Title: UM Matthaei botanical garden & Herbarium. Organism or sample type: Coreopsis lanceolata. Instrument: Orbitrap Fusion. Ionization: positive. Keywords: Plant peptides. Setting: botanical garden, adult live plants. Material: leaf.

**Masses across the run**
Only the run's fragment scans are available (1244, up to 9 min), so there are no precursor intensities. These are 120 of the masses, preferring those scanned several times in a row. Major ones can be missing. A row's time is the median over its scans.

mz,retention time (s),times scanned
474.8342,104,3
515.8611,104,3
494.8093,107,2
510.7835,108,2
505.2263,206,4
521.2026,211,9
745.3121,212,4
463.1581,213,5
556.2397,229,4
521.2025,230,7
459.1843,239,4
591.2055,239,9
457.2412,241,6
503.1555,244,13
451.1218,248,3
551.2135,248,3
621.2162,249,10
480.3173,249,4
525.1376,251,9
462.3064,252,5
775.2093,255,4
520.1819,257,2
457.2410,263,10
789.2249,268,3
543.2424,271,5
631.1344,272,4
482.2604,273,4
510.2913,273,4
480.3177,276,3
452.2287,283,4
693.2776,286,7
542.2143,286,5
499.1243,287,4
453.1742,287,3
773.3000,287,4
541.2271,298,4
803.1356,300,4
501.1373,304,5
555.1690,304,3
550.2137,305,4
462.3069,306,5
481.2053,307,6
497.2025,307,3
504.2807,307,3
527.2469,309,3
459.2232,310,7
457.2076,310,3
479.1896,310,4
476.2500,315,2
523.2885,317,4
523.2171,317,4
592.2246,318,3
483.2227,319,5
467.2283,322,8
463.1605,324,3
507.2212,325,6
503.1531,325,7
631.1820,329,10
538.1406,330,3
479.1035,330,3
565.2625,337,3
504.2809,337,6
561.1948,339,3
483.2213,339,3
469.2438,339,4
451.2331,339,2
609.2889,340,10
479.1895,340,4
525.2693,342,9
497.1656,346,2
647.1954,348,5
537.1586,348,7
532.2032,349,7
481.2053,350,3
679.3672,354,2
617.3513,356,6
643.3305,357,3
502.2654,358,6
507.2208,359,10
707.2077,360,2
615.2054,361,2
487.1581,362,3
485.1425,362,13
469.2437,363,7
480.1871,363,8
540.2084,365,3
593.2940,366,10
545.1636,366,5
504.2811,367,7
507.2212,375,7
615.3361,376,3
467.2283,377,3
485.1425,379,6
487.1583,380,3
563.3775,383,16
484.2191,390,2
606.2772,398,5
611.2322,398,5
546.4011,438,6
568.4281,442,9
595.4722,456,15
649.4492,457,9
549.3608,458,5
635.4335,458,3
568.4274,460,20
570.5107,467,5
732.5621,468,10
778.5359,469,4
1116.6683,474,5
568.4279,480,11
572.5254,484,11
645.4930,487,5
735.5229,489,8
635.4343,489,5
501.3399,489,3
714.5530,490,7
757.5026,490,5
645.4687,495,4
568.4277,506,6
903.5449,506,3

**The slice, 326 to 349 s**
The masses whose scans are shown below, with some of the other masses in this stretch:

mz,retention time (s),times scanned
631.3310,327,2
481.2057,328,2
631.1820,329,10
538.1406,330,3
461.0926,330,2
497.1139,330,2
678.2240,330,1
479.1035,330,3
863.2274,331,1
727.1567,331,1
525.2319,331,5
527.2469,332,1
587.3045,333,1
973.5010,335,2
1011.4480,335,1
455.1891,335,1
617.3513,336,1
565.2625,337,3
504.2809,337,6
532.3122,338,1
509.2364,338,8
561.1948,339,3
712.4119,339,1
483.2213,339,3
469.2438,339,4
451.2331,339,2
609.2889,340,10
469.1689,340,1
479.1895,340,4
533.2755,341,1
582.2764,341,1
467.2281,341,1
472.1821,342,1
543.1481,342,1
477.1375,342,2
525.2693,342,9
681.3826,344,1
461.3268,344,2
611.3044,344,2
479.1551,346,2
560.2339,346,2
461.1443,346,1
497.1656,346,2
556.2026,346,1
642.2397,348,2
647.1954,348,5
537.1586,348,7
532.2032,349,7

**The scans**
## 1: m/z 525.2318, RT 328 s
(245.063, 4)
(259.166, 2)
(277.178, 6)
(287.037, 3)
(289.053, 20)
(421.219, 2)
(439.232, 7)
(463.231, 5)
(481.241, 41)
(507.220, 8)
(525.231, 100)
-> Likely formula C24H38O11 ([M+Na]+, ion C24H38NaO11+).
Peak formulas, by exact mass:
245.063 = C8H14NaO7+
259.166 = C15H24NaO2+
277.178 = C15H26NaO3+
287.037 = C9H12NaO9+
289.053 = C9H14NaO9+
439.232 = C21H36NaO8+ (C3H2O3 lost)
463.231 = C23H36NaO8+ (CH2O3 lost)
481.241 = C23H38NaO9+ (CO2 lost)
507.220 = C24H36NaO10+ (H2O lost)
525.231 = C24H38NaO11+ (precursor)

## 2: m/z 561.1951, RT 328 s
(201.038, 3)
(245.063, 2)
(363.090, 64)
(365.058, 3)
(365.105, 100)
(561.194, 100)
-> Likely formula C26H34O12 ([M+Na]+, ion C26H34NaO12+).
Peak formulas, by exact mass:
363.090 = C12H20NaO11+
365.105 = C12H22NaO11+
561.194 = C26H34NaO12+ (precursor)

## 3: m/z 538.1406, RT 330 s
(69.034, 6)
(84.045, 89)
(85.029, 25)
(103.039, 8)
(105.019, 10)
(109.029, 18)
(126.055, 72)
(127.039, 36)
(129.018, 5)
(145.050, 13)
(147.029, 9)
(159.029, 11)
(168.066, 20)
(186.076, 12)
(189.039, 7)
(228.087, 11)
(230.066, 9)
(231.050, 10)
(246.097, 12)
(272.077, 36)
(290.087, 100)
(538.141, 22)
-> Tentative composition C20H28NO16+.
Peak formulas, by exact mass:
69.034 = C4H5O+
84.045 = C4H6NO+
85.029 = C4H5O2+
103.039 = C4H7O3+
105.019 = C3H5O4+
109.029 = C6H5O2+
126.055 = C6H8NO2+
127.039 = C6H7O3+
129.018 = C5H5O4+
145.050 = C6H9O4+
147.029 = C5H7O5+
159.029 = C6H7O5+
168.066 = C8H10NO3+
186.076 = C8H12NO4+
189.039 = C7H9O6+
228.087 = C10H14NO5+
230.066 = C9H12NO6+
231.050 = C9H11O7+
246.097 = C10H16NO6+
272.077 = C11H14NO7+
290.087 = C11H16NO8+
538.141 = C20H28NO16+ (precursor)

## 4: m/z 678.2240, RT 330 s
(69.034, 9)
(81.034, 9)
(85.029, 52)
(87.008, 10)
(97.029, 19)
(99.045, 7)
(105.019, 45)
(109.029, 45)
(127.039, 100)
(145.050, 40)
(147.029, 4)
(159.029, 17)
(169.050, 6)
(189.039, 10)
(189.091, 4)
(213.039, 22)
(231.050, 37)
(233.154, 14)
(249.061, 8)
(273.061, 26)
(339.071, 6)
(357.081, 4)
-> Likely formula C28H36O18 ([M+NH4]+, ion C28H40NO18+).
Peak formulas, by exact mass:
69.034 = C4H5O+
81.034 = C5H5O+
85.029 = C4H5O2+
87.008 = C3H3O3+
97.029 = C5H5O2+
99.045 = C5H7O2+
105.019 = C3H5O4+
109.029 = C6H5O2+
127.039 = C6H7O3+
145.050 = C6H9O4+
147.029 = C5H7O5+
159.029 = C6H7O5+
169.050 = C8H9O4+
189.039 = C7H9O6+
189.091 = C12H13O2+
213.039 = C9H9O6+
231.050 = C9H11O7+
233.154 = C15H21O2+
249.061 = C9H13O8+
273.061 = C11H13O8+
339.071 = C15H15O9+
357.081 = C15H17O10+

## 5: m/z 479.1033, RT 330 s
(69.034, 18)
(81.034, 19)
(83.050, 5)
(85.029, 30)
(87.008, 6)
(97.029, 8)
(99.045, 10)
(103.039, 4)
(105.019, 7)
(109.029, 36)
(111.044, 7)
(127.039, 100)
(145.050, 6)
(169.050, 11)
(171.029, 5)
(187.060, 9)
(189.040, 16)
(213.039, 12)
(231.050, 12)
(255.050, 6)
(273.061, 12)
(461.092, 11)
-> Tentative composition C18H23O15+.
Peak formulas, by exact mass:
69.034 = C4H5O+
81.034 = C5H5O+
83.050 = C5H7O+
85.029 = C4H5O2+
87.008 = C3H3O3+
97.029 = C5H5O2+
99.045 = C5H7O2+
105.019 = C3H5O4+
109.029 = C6H5O2+
111.044 = C6H7O2+
127.039 = C6H7O3+
145.050 = C6H9O4+
169.050 = C8H9O4+
171.029 = C7H7O5+
187.060 = C8H11O5+
189.040 = C7H9O6+
213.039 = C9H9O6+
231.050 = C9H11O7+
255.050 = C11H11O7+
273.061 = C11H13O8+
461.092 = C18H21O14+ (H2O lost)

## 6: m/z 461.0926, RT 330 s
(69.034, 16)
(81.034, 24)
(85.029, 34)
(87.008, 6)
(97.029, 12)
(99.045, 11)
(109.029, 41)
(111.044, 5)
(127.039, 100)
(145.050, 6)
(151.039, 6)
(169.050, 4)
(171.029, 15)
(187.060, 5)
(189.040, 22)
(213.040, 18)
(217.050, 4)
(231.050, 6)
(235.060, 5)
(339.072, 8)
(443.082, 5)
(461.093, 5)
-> Tentative composition C18H21O14+.
Peak formulas, by exact mass:
69.034 = C4H5O+
81.034 = C5H5O+
85.029 = C4H5O2+
87.008 = C3H3O3+
97.029 = C5H5O2+
99.045 = C5H7O2+
109.029 = C6H5O2+
111.044 = C6H7O2+
127.039 = C6H7O3+
145.050 = C6H9O4+
151.039 = C8H7O3+
169.050 = C8H9O4+
171.029 = C7H7O5+
187.060 = C8H11O5+
189.040 = C7H9O6+
213.040 = C9H9O6+
217.050 = C12H9O4+
231.050 = C9H11O7+
235.060 = C12H11O5+
339.072 = C15H15O9+
443.082 = C18H19O13+ (H2O lost)
461.093 = C18H21O14+ (precursor)

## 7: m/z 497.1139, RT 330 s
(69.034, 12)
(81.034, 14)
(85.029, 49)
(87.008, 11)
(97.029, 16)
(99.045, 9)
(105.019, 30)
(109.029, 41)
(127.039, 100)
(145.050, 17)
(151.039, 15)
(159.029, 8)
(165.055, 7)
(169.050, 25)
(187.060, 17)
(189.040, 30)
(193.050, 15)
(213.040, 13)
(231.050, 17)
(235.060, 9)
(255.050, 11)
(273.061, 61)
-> Tentative composition C18H25O16+.
Peak formulas, by exact mass:
69.034 = C4H5O+
81.034 = C5H5O+
85.029 = C4H5O2+
87.008 = C3H3O3+
97.029 = C5H5O2+
99.045 = C5H7O2+
105.019 = C3H5O4+
109.029 = C6H5O2+
127.039 = C6H7O3+
145.050 = C6H9O4+
151.039 = C8H7O3+
159.029 = C6H7O5+
165.055 = C9H9O3+
169.050 = C8H9O4+
187.060 = C8H11O5+
189.040 = C7H9O6+
193.050 = C10H9O4+
213.040 = C9H9O6+
231.050 = C9H11O7+
235.060 = C12H11O5+
255.050 = C11H11O7+
273.061 = C11H13O8+

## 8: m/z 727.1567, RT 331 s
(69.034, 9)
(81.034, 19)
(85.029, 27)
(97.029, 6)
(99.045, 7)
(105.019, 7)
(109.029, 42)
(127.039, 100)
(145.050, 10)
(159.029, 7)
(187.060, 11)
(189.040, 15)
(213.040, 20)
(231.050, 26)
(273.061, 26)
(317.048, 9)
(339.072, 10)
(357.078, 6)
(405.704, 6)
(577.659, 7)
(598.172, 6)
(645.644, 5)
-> Small ions: 127.039 C6H7O3+, 109.029 C6H5O2+, 105.019 C3H5O4+, 99.045 C5H7O2+, 97.029 C5H5O2+, 85.029 C4H5O2+, 81.034 C5H5O+, 69.034 C4H5O+. Formula: undetermined. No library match.

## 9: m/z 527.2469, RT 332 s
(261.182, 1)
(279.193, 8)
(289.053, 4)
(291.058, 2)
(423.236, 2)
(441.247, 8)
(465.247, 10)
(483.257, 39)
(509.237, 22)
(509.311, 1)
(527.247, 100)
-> Likely formula C24H40O11 ([M+Na]+, ion C24H40NaO11+).
Peak formulas, by exact mass:
279.193 = C15H28NaO3+
289.053 = C9H14NaO9+
423.236 = C21H36NaO7+
441.247 = C21H38NaO8+ (C3H2O3 lost)
465.247 = C23H38NaO8+ (CH2O3 lost)
483.257 = C23H40NaO9+ (CO2 lost)
509.237 = C24H38NaO10+ (H2O lost)
527.247 = C24H40NaO11+ (precursor)

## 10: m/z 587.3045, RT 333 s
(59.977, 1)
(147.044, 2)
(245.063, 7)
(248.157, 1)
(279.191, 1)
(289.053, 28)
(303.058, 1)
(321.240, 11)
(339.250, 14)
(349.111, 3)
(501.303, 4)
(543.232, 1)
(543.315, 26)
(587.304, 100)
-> Likely formula C27H48O12 ([M+Na]+, ion C27H48NaO12+).
Peak formulas, by exact mass:
147.044 = C9H7O2+
245.063 = C8H14NaO7+
289.053 = C9H14NaO9+
321.240 = C18H34NaO3+
339.250 = C18H36NaO4+
349.111 = C12H22NaO10+
501.303 = C24H46NaO9+ (C3H2O3 lost)
543.315 = C26H48NaO10+ (CO2 lost)
587.304 = C27H48NaO12+ (precursor)

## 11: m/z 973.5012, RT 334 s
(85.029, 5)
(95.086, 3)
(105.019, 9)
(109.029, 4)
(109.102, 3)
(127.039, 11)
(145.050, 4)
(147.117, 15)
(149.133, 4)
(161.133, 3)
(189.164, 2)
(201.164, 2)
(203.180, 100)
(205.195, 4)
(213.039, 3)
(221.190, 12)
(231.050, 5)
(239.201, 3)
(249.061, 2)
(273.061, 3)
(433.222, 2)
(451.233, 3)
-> The ion is C48H77O20+.
Peak formulas, by exact mass:
85.029 = C4H5O2+
105.019 = C3H5O4+
127.039 = C6H7O3+
147.117 = C11H15+
149.133 = C11H17+
203.180 = C15H23+
221.190 = C15H25O+
231.050 = C9H11O7+

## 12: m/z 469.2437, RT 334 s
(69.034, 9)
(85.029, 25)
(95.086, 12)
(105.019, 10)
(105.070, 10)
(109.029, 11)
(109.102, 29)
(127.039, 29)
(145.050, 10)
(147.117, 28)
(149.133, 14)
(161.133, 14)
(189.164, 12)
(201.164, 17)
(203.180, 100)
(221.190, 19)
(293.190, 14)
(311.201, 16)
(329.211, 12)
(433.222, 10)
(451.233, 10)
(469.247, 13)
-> The ion is C24H37O9+.
Peak formulas, by exact mass:
69.034 = C4H5O+
85.029 = C4H5O2+
95.086 = C7H11+
105.019 = C3H5O4+
105.070 = C8H9+
109.029 = C6H5O2+
109.102 = C8H13+
127.039 = C6H7O3+
145.050 = C6H9O4+
147.117 = C11H15+
149.133 = C11H17+
161.133 = C12H17+
189.164 = C14H21+
201.164 = C15H21+
203.180 = C15H23+
221.190 = C15H25O+
293.190 = C21H25O+
311.201 = C21H27O2+
329.211 = C21H29O3+
433.222 = C24H33O7+ (2 H2O lost)
451.233 = C24H35O8+ (H2O lost)
469.247 = C24H37O9+ (precursor)

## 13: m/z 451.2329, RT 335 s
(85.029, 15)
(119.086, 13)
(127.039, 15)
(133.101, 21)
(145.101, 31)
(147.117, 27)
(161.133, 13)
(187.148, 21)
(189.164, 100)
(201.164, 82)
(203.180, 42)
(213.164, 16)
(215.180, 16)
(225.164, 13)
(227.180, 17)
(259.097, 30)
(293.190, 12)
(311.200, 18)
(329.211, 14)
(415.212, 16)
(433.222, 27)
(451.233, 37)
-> Tentative composition C24H35O8+.
Peak formulas, by exact mass:
85.029 = C4H5O2+
119.086 = C9H11+
127.039 = C6H7O3+
133.101 = C10H13+
145.101 = C11H13+
147.117 = C11H15+
161.133 = C12H17+
187.148 = C14H19+
189.164 = C14H21+
201.164 = C15H21+
203.180 = C15H23+
213.164 = C16H21+
215.180 = C16H23+
225.164 = C17H21+
227.180 = C17H23+
259.097 = C15H15O4+
293.190 = C21H25O+
311.200 = C21H27O2+
329.211 = C21H29O3+
415.212 = C24H31O6+ (2 H2O lost)
433.222 = C24H33O7+ (H2O lost)
451.233 = C24H35O8+ (precursor)

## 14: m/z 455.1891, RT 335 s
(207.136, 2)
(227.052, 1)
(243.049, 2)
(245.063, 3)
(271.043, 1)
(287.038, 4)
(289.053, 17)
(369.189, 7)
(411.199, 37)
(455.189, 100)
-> Likely formula C20H32O10 ([M+Na]+, ion C20H32NaO10+).
Peak formulas, by exact mass:
207.136 = C11H20NaO2+
243.049 = C8H12NaO7+
245.063 = C8H14NaO7+
287.038 = C9H12NaO9+
289.053 = C9H14NaO9+
369.189 = C17H30NaO7+ (C3H2O3 lost)
411.199 = C19H32NaO8+ (CO2 lost)
455.189 = C20H32NaO10+ (precursor)

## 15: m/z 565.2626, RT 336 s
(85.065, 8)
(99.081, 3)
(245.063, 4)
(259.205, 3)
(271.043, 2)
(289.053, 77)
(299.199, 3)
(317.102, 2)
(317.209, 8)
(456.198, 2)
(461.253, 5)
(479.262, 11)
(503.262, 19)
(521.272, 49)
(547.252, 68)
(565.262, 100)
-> Likely formula C27H42O11 ([M+Na]+, ion C27H42NaO11+).
Peak formulas, by exact mass:
85.065 = C5H9O+
99.081 = C6H11O+
245.063 = C8H14NaO7+
259.205 = C18H27O+
289.053 = C9H14NaO9+
317.209 = C18H30NaO3+
479.262 = C24H40NaO8+ (C3H2O3 lost)
503.262 = C26H40NaO8+ (CH2O3 lost)
521.272 = C26H42NaO9+ (CO2 lost)
547.252 = C27H40NaO10+ (H2O lost)
565.262 = C27H42NaO11+ (precursor)

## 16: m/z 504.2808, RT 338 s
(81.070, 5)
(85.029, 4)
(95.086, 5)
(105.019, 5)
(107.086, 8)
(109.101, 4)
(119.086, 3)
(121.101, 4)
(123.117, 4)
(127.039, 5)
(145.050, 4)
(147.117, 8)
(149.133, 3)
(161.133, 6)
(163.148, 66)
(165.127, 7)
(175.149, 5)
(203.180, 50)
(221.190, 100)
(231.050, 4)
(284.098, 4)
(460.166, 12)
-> Likely formula C24H38O10 ([M+NH4]+, ion C24H42NO10+). Class: Prenol lipids.
Peak formulas, by exact mass:
81.070 = C6H9+
95.086 = C7H11+
105.019 = C3H5O4+
107.086 = C8H11+
109.101 = C8H13+
121.101 = C9H13+
123.117 = C9H15+
127.039 = C6H7O3+
145.050 = C6H9O4+
147.117 = C11H15+
161.133 = C12H17+
163.148 = C12H19+
165.127 = C11H17O+
175.149 = C13H19+
203.180 = C15H23+
221.190 = C15H25O+
231.050 = C9H11O7+

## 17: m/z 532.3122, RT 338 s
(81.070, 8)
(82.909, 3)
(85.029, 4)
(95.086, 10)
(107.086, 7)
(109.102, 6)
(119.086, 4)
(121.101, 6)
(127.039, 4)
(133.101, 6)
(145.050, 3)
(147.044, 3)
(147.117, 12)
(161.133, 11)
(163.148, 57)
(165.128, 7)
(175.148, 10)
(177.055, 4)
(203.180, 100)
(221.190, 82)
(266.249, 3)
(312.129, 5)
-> Likely formula C26H42O10 ([M+NH4]+, ion C26H46NO10+).
Peak formulas, by exact mass:
81.070 = C6H9+
95.086 = C7H11+
107.086 = C8H11+
109.102 = C8H13+
119.086 = C9H11+
121.101 = C9H13+
133.101 = C10H13+
147.117 = C11H15+
161.133 = C12H17+
163.148 = C12H19+
165.128 = C11H17O+
175.148 = C13H19+
203.180 = C15H23+
221.190 = C15H25O+
312.129 = C11H22NO9+

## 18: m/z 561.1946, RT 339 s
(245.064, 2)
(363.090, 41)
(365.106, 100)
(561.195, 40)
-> Likely formula C26H34O12 ([M+Na]+, ion C26H34NaO12+).
Peak formulas, by exact mass:
363.090 = C12H20NaO11+
365.106 = C12H22NaO11+
561.195 = C26H34NaO12+ (precursor)

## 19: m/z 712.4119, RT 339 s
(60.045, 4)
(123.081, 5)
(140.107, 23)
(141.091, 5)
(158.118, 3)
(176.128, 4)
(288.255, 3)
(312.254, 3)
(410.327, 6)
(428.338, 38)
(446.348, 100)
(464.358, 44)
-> Tentative composition C33H62NO15+. This scan alone may not settle the call.
Peak formulas, by exact mass:
123.081 = C8H11O+
141.091 = C8H13O2+
176.128 = C8H18NO3+
410.327 = C24H44NO4+
428.338 = C24H46NO5+
446.348 = C24H48NO6+
464.358 = C24H50NO7+

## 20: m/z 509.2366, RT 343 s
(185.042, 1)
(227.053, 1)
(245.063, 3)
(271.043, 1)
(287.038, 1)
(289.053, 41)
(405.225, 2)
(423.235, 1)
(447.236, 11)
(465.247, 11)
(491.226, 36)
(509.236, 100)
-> Likely formula C24H38O10 ([M+Na]+, ion C24H38NaO10+).
Peak formulas, by exact mass:
245.063 = C8H14NaO7+
289.053 = C9H14NaO9+
447.236 = C23H36NaO7+ (CH2O3 lost)
465.247 = C23H38NaO8+ (CO2 lost)
491.226 = C24H36NaO9+ (H2O lost)
509.236 = C24H38NaO10+ (precursor)

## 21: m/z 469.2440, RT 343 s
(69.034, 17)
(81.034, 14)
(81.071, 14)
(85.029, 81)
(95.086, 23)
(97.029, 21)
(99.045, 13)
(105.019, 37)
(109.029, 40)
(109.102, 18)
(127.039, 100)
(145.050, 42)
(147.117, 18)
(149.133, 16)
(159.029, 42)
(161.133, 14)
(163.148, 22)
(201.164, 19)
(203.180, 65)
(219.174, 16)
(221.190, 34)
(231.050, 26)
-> The ion is C24H37O9+.
Peak formulas, by exact mass:
69.034 = C4H5O+
81.034 = C5H5O+
81.071 = C6H9+
85.029 = C4H5O2+
95.086 = C7H11+
97.029 = C5H5O2+
99.045 = C5H7O2+
105.019 = C3H5O4+
109.029 = C6H5O2+
109.102 = C8H13+
127.039 = C6H7O3+
145.050 = C6H9O4+
147.117 = C11H15+
149.133 = C11H17+
159.029 = C6H7O5+
161.133 = C12H17+
163.148 = C12H19+
201.164 = C15H21+
203.180 = C15H23+
219.174 = C15H23O+
221.190 = C15H25O+
231.050 = C9H11O7+

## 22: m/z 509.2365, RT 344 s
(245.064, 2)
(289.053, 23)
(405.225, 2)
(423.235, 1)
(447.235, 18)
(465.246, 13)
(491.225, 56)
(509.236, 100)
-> Likely formula C24H38O10 ([M+Na]+, ion C24H38NaO10+).
Peak formulas, by exact mass:
289.053 = C9H14NaO9+
447.235 = C23H36NaO7+ (CH2O3 lost)
465.246 = C23H38NaO8+ (CO2 lost)
491.225 = C24H36NaO9+ (H2O lost)
509.236 = C24H38NaO10+ (precursor)

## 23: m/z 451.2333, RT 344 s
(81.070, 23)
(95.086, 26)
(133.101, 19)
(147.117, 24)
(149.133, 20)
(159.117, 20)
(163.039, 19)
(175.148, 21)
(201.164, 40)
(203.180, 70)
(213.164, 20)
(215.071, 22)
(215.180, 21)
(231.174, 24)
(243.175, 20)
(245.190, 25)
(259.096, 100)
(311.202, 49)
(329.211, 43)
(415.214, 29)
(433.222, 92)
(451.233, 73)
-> Tentative composition C24H35O8+.
Peak formulas, by exact mass:
81.070 = C6H9+
95.086 = C7H11+
133.101 = C10H13+
147.117 = C11H15+
149.133 = C11H17+
159.117 = C12H15+
163.039 = C9H7O3+
175.148 = C13H19+
201.164 = C15H21+
203.180 = C15H23+
213.164 = C16H21+
215.071 = C13H11O3+
215.180 = C16H23+
231.174 = C16H23O+
243.175 = C17H23O+
245.190 = C17H25O+
259.096 = C15H15O4+
311.202 = C21H27O2+
329.211 = C21H29O3+
415.214 = C24H31O6+ (2 H2O lost)
433.222 = C24H33O7+ (H2O lost)
451.233 = C24H35O8+ (precursor)

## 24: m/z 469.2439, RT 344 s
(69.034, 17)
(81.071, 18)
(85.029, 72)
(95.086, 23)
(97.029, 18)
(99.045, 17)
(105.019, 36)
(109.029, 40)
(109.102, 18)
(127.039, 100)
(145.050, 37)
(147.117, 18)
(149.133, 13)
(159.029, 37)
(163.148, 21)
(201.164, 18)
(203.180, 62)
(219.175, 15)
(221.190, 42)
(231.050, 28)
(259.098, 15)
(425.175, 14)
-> The ion is C24H37O9+.
Peak formulas, by exact mass:
69.034 = C4H5O+
81.071 = C6H9+
85.029 = C4H5O2+
95.086 = C7H11+
97.029 = C5H5O2+
99.045 = C5H7O2+
105.019 = C3H5O4+
109.029 = C6H5O2+
109.102 = C8H13+
127.039 = C6H7O3+
145.050 = C6H9O4+
147.117 = C11H15+
149.133 = C11H17+
159.029 = C6H7O5+
163.148 = C12H19+
201.164 = C15H21+
203.180 = C15H23+
219.175 = C15H23O+
221.190 = C15H25O+
231.050 = C9H11O7+

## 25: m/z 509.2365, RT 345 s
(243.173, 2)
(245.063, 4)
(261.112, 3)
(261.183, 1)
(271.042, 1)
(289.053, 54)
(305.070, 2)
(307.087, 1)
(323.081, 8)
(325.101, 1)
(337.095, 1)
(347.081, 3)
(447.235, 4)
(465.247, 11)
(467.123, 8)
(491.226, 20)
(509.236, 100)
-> Likely formula C24H38O10 ([M+Na]+, ion C24H38NaO10+).
Peak formulas, by exact mass:
245.063 = C8H14NaO7+
261.112 = C15H17O4+
289.053 = C9H14NaO9+
447.235 = C23H36NaO7+ (CH2O3 lost)
465.247 = C23H38NaO8+ (CO2 lost)
491.226 = C24H36NaO9+ (H2O lost)
509.236 = C24H38NaO10+ (precursor)

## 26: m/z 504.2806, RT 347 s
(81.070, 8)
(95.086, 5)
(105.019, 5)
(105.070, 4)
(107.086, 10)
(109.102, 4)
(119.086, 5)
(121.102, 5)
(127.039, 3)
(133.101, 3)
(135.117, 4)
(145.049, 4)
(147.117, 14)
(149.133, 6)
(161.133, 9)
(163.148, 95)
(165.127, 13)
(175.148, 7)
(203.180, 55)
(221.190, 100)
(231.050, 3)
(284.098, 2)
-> Likely formula C24H38O10 ([M+NH4]+, ion C24H42NO10+).
Peak formulas, by exact mass:
81.070 = C6H9+
95.086 = C7H11+
105.019 = C3H5O4+
107.086 = C8H11+
119.086 = C9H11+
121.102 = C9H13+
135.117 = C10H15+
147.117 = C11H15+
149.133 = C11H17+
161.133 = C12H17+
163.148 = C12H19+
165.127 = C11H17O+
175.148 = C13H19+
203.180 = C15H23+
221.190 = C15H25O+

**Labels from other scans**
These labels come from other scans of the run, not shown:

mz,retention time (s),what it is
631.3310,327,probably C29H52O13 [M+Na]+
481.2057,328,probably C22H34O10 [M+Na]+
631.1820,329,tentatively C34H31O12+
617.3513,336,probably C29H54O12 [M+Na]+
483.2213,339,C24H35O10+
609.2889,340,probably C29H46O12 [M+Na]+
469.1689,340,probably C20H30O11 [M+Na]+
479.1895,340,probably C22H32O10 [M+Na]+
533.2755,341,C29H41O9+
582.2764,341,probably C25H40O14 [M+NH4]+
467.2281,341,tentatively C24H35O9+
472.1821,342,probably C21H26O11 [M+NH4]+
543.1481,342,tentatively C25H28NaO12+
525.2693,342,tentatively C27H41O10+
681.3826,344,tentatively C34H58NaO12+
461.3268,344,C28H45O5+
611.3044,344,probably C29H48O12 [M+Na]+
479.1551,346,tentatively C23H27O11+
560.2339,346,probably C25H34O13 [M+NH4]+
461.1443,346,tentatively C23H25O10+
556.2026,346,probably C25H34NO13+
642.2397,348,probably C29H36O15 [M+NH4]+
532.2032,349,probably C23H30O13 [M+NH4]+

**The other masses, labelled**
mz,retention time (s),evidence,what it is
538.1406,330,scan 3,tentatively C20H28NO16+
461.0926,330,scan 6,tentatively C18H21O14+
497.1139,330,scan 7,tentatively C18H25O16+
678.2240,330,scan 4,probably C28H36O18 [M+NH4]+
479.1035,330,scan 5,tentatively C18H23O15+
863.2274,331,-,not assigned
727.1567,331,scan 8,not assigned
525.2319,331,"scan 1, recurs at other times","probably C24H38O11 [M+Na]+ (perhaps background, or a peak's tail)"
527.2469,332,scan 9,probably C24H40O11 [M+Na]+
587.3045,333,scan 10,probably C27H48O12 [M+Na]+
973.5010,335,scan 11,C48H77O20+
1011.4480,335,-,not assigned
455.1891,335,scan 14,probably C20H32O10 [M+Na]+
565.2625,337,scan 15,probably C27H42O11 [M+Na]+
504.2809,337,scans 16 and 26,probably C24H38O10 [M+NH4]+
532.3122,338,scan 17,probably C26H42O10 [M+NH4]+
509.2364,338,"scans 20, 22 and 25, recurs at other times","probably C24H38O10 [M+Na]+ (perhaps background, or a peak's tail)"
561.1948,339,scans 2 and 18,probably C26H34O12 [M+Na]+
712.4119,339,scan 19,tentatively C33H62NO15+
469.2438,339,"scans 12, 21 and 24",C24H37O9+
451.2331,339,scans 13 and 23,tentatively C24H35O8+
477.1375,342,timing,probably [M+Na]+ of the molecule that gives 472.1821 (C21H26O11)
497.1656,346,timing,probably [M+H-H2O]+ of the molecule that gives 532.2032 (C23H30O13)
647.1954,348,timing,probably [M+Na]+ of the molecule that gives 642.2397 (C29H36O15)
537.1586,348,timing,probably [M+Na]+ of the molecule that gives 532.2032 (C23H30O13)

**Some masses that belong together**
- At 342 s, 2 masses probably come from one molecule, C21H26O11: 472.1821 [M+NH4]+ and 477.1375 [M+Na]+.
- At 348 s, 2 masses probably come from one molecule, C29H36O15: 642.2397 [M+NH4]+ and 647.1954 [M+Na]+.
- At 349 s, 3 masses probably come from one molecule, C23H30O13: 532.2032 [M+NH4]+, 537.1586 [M+Na]+ and 497.1656 [M+H-H2O]+.